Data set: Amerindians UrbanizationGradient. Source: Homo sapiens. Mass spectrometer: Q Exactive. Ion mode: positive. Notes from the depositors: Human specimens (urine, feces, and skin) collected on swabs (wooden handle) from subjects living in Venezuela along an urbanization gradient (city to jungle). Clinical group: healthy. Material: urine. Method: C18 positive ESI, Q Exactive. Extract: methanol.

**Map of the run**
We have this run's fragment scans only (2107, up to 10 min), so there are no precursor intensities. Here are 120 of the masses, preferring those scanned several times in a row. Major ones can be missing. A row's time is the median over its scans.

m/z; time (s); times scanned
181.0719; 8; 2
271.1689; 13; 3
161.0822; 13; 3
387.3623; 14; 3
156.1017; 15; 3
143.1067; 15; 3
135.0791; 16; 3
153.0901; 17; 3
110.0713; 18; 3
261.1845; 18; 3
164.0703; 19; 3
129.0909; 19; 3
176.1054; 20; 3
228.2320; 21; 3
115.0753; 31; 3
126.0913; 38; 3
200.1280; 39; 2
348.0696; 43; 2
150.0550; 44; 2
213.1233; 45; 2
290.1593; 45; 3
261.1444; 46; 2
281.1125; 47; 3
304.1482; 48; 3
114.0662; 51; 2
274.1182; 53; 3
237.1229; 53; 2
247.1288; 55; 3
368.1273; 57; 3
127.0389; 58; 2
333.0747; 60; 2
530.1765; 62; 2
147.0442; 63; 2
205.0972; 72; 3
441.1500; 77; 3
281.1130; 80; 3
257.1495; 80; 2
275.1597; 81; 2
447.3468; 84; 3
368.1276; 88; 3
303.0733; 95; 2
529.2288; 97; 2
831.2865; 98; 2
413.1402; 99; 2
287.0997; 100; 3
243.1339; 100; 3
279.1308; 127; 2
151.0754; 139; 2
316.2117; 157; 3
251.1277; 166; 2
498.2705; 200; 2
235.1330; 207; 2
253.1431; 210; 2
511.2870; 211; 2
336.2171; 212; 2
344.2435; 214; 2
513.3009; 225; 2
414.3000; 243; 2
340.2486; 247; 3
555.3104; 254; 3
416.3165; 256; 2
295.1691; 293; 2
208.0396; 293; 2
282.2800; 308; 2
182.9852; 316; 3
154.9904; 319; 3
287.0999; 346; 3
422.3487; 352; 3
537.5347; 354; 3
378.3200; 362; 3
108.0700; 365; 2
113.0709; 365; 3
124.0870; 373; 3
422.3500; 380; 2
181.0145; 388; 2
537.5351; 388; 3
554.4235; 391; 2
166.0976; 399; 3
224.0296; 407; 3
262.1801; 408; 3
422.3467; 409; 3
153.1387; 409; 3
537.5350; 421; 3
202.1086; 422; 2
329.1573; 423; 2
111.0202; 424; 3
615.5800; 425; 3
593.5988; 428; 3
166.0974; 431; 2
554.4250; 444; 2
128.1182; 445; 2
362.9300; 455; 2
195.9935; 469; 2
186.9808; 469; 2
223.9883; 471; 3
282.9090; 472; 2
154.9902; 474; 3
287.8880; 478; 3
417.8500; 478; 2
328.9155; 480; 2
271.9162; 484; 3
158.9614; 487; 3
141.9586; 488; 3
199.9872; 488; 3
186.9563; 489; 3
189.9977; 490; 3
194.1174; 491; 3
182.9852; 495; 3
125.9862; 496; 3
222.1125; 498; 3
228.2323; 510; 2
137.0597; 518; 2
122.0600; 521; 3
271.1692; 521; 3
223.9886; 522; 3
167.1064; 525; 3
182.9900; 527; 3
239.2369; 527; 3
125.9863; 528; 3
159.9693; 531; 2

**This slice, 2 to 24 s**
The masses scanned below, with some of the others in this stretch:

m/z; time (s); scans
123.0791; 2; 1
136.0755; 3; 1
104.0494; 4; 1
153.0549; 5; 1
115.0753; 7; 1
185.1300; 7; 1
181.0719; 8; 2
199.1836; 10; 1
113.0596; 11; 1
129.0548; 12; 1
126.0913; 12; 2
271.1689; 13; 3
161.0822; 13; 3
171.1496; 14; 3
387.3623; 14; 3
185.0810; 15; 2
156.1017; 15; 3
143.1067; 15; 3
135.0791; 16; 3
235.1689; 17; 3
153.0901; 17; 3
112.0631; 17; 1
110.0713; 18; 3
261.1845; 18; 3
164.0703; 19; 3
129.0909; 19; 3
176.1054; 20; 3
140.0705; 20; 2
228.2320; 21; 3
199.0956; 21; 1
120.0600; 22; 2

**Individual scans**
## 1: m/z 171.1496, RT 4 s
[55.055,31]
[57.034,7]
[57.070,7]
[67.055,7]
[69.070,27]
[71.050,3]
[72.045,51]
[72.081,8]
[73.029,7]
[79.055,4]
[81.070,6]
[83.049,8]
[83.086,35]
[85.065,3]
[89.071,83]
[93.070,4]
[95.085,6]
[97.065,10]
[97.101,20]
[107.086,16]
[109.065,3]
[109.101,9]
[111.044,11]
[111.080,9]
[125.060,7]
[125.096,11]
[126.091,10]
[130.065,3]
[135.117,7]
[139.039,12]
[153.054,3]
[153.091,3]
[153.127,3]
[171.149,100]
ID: Neutral losses: C2H7N to 126.091. Assigned product ions: 89.071 C3H9N2O+, 72.045 C3H6NO+. [M+H]+ of C9H18N2O, probably 3-Cyclohexyl-1,1-dimethylurea, CN(C)C(=O)NC1CCCCC1. Estimated probability 0.79.
Chance of each structure for C9H18N2O [M+H]+: 0.79 3-Cyclohexyl-1,1-dimethylurea, CN(C)C(=O)NC1CCCCC1 | 0.21 something else

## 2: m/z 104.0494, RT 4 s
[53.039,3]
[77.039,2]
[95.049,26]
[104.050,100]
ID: Composition C7H6N+; not identified further.

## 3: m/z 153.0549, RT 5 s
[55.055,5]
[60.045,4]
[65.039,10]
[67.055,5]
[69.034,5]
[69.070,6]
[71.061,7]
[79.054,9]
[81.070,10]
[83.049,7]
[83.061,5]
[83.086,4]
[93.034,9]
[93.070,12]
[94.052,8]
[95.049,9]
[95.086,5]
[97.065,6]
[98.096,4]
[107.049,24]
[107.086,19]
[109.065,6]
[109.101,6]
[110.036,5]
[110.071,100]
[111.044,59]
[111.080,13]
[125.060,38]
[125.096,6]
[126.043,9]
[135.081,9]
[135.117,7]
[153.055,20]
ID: Neutral losses: CO to 125.060, C2H2O to 111.044, CH2O2 to 107.049. Fragment formulas: 125.060 C7H9O2+, 111.044 C6H7O2+, 107.049 C7H7O+, 65.039 C5H5+. Ion C8H9O3+, likely [M+H]+ of C8H8O3; structure open. Estimated probability 0.73.
Chance of each structure for C8H8O3 [M+H]+: 0.11 Vanillin, COc1cc(C=O)ccc1O | 0.89 something else

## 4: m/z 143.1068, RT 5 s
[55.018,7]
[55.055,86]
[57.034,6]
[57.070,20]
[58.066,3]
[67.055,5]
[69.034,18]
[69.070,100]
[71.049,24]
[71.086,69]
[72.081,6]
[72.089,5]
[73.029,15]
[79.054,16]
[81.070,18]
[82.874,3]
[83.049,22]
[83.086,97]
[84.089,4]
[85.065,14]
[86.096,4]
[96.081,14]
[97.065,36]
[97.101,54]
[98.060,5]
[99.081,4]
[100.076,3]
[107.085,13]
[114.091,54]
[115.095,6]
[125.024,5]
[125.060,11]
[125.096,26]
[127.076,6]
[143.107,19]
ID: Neutral losses: H2O to 125.096, CH2O2 to 97.101, C2H6O to 97.065, C2H4O2 to 83.086. Assigned product ions: 83.086 C6H11+, 71.086 C5H11+, 69.070 C5H9+, 55.055 C4H7+. Ion C8H15O2+, likely [M+H]+ of C8H14O2; structure open. Estimated probability 0.80.
Chance of each structure for C8H14O2 [M+H]+: 0.10 CCCC1CCCC(=O)O1 | 0.90 something else

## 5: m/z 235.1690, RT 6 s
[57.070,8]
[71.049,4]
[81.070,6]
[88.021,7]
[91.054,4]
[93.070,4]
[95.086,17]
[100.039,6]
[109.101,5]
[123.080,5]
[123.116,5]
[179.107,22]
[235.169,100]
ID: Neutral losses: C4H8 to 179.107. Peaks explained: 179.107 C11H15O2+, 95.086 C7H11+, 57.070 C4H9+. [M+H]+ of C15H22O2; probably 3,5-Ditert-butyl-4-hydroxybenzaldehyde, CC(C)(C)c1cc(C=O)cc(C(C)(C)C)c1O or a near isomer. Estimated probability 0.79.
Chance of each structure for C15H22O2 [M+H]+: 0.48 3,5-Ditert-butyl-4-hydroxybenzaldehyde, CC(C)(C)c1cc(C=O)cc(C(C)(C)C)c1O | 0.09 3,5-Di-tert-butylsalicylaldehyde, CC(C)(C)c1cc(C=O)c(O)c(C(C)(C)C)c1 | 0.43 something else

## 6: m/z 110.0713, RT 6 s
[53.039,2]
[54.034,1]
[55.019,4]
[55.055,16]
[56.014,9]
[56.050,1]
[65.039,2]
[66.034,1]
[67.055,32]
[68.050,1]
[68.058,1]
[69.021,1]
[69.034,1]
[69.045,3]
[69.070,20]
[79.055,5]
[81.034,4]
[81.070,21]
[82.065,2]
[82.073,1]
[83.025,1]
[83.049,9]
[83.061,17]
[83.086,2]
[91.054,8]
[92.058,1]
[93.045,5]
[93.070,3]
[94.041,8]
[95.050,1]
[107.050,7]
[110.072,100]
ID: Neutral losses: NH3 to 93.045, HCN to 83.061. Ion C5H8N3+, likely [M+H]+ of C5H7N3; structure open.

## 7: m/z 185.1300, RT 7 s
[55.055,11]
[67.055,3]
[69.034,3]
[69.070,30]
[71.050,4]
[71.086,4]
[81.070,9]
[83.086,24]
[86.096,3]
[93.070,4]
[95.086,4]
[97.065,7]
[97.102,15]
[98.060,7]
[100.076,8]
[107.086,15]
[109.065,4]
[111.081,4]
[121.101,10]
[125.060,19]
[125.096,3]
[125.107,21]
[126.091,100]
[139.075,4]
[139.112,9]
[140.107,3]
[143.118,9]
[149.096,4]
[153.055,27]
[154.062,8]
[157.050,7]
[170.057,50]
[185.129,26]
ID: Peaks explained: 126.091 C7H12NO+, 83.086 C6H11+, 69.070 C5H9+. Ion C9H17N2O2+, likely [M+H]+ of C9H16N2O2; structure open. Estimated probability 0.80.

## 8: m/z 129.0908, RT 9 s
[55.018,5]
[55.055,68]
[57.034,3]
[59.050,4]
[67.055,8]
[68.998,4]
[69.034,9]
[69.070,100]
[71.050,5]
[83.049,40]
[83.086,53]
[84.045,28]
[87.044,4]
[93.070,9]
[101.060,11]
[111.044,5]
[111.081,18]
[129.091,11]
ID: Neutral losses: H2O to 111.081, CH2O2 to 83.086, C2H6O to 83.049, C2H4O2 to 69.070. Ion C7H13O2+, likely [M+H]+ of C7H12O2; structure open. Estimated probability 0.88.

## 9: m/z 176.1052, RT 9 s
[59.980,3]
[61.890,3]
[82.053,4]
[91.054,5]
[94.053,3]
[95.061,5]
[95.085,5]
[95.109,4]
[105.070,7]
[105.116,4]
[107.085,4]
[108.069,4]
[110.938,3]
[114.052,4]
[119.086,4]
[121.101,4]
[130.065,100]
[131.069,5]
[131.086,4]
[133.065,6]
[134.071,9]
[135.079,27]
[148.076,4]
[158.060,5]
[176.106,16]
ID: Small ions: 130.065 C9H8N+, 105.070 C8H9+. No confident formula. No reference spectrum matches.

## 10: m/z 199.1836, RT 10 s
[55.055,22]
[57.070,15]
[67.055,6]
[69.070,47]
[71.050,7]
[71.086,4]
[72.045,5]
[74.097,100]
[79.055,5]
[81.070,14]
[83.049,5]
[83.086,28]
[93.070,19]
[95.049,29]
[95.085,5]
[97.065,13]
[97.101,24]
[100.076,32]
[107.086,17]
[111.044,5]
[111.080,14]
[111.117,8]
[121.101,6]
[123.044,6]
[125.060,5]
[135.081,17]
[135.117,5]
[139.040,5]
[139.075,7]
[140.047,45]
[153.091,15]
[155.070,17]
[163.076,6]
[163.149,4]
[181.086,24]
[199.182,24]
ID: No confident formula. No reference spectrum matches.

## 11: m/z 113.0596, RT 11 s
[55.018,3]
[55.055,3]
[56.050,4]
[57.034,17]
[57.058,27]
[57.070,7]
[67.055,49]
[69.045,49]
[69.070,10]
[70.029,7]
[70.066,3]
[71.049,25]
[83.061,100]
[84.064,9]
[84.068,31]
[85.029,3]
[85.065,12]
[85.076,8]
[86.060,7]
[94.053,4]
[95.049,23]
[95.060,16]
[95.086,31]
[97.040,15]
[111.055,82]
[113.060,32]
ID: Neutral losses: H2O to 95.049, CO to 85.065, C2H2O to 71.049, CH2O2 to 67.055. Fragments: 71.049 C4H7O+, 67.055 C5H7+. Ion C6H9O2+, likely [M+H]+ of C6H8O2; structure open. Much of the strong signal is not assigned to this ion.

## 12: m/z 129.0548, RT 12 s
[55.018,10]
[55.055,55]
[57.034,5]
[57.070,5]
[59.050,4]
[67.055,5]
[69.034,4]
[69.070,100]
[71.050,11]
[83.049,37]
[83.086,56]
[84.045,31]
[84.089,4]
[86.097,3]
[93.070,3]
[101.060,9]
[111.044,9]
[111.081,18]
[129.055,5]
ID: Neutral losses: CH2O2 to 83.049, C2H2O3 to 55.055. Ion C6H9O3+, likely [M+H]+ of C6H8O3; structure open. Estimated probability 0.81.

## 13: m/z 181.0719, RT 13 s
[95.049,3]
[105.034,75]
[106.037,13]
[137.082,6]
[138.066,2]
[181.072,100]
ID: Composition C7H9N4O2+; not identified further.

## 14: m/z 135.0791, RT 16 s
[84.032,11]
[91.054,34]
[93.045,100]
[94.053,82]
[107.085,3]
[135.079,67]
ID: Small ions: 93.045 C5H5N2+, 91.054 C7H7+. No confident formula. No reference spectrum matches.

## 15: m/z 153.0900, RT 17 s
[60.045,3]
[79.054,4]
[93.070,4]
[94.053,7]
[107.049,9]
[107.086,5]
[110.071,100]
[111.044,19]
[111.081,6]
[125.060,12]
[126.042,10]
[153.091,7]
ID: Neutral losses: C2H4 to 125.060, C3H6 to 111.044. Assigned product ions: 125.060 C7H9O2+, 111.044 C6H7O2+, 107.049 C7H7O+. Ion C9H13O2+, likely [M+H]+ of C9H12O2; structure open.

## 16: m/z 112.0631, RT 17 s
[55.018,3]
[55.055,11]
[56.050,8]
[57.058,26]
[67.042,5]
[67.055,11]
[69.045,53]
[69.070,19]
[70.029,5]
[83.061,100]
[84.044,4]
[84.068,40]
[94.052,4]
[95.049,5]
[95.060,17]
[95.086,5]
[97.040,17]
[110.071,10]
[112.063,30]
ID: Neutral losses: CO to 84.068. Small ions: 97.040 C4H5N2O+, 95.060 C5H7N2+, 83.061 C4H7N2+, 69.045 C3H5N2+, 67.055 C5H7+. No confident formula. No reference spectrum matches.

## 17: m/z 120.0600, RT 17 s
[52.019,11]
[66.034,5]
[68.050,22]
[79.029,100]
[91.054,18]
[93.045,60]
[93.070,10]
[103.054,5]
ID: No confident formula. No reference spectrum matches.

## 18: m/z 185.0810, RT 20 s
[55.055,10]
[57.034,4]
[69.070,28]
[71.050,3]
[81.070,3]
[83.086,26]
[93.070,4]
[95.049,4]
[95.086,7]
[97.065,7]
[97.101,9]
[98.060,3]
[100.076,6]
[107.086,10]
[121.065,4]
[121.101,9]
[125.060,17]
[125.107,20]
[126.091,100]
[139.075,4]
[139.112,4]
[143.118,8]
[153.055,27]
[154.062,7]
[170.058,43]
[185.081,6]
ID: Neutral losses: CH4O to 153.055, C2H4O2 to 125.060. Ion C9H13O4+, likely [M+H]+ of C9H12O4; structure open. Estimated probability 0.96.

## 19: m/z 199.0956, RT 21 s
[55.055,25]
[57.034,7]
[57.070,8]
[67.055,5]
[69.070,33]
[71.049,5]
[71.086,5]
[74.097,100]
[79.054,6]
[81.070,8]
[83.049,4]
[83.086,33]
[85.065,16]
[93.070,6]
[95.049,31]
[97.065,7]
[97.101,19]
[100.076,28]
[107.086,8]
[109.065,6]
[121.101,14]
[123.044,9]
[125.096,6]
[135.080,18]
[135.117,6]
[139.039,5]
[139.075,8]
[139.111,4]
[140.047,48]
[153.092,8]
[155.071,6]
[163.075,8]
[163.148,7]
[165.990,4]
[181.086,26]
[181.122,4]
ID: Neutral losses: H2O to 181.086, CH2O2 + H2O to 135.080. Assigned ions: 181.086 C10H13O3+, 97.101 C7H13+, 95.049 C6H7O+, 83.086 C6H11+, 69.070 C5H9+, 55.055 C4H7+. Ion C10H15O4+, likely [M+H]+ of C10H14O4; structure open. Estimated probability 0.91.

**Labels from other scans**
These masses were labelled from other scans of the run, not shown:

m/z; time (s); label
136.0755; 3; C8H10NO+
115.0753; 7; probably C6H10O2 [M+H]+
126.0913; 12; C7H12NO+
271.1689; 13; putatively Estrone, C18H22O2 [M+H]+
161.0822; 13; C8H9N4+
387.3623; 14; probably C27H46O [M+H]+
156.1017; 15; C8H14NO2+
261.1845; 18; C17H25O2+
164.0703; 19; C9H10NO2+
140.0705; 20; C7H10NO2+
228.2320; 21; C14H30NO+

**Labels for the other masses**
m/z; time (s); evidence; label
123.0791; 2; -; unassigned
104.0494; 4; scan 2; probably C7H6N+
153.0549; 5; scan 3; probably C8H8O3 [M+H]+
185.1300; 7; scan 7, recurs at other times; probably C9H16N2O2 [M+H]+ (perhaps background, or a peak's tail)
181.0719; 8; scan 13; probably C7H9N4O2+
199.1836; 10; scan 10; unassigned
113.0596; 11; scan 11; probably C6H8O2 [M+H]+ (the spectrum may be mixed)
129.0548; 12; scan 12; probably C6H8O3 [M+H]+
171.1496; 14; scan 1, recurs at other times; likely 3-Cyclohexyl-1,1-dimethylurea, C9H18N2O [M+H]+ (perhaps background, or a peak's tail)
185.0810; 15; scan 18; probably C9H12O4 [M+H]+
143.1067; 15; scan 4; probably C8H14O2 [M+H]+
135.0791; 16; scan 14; unassigned
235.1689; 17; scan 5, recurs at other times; likely 3,5-Ditert-butyl-4-hydroxybenzaldehyde or an isomer, C15H22O2 [M+H]+, usually a lab contaminant (perhaps background, or a peak's tail)
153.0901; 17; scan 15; probably C9H12O2 [M+H]+
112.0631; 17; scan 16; unassigned
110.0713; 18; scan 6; probably C5H7N3 [M+H]+
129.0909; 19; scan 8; probably C7H12O2 [M+H]+
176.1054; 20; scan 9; unassigned
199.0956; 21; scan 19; probably C10H14O4 [M+H]+
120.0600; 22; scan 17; unassigned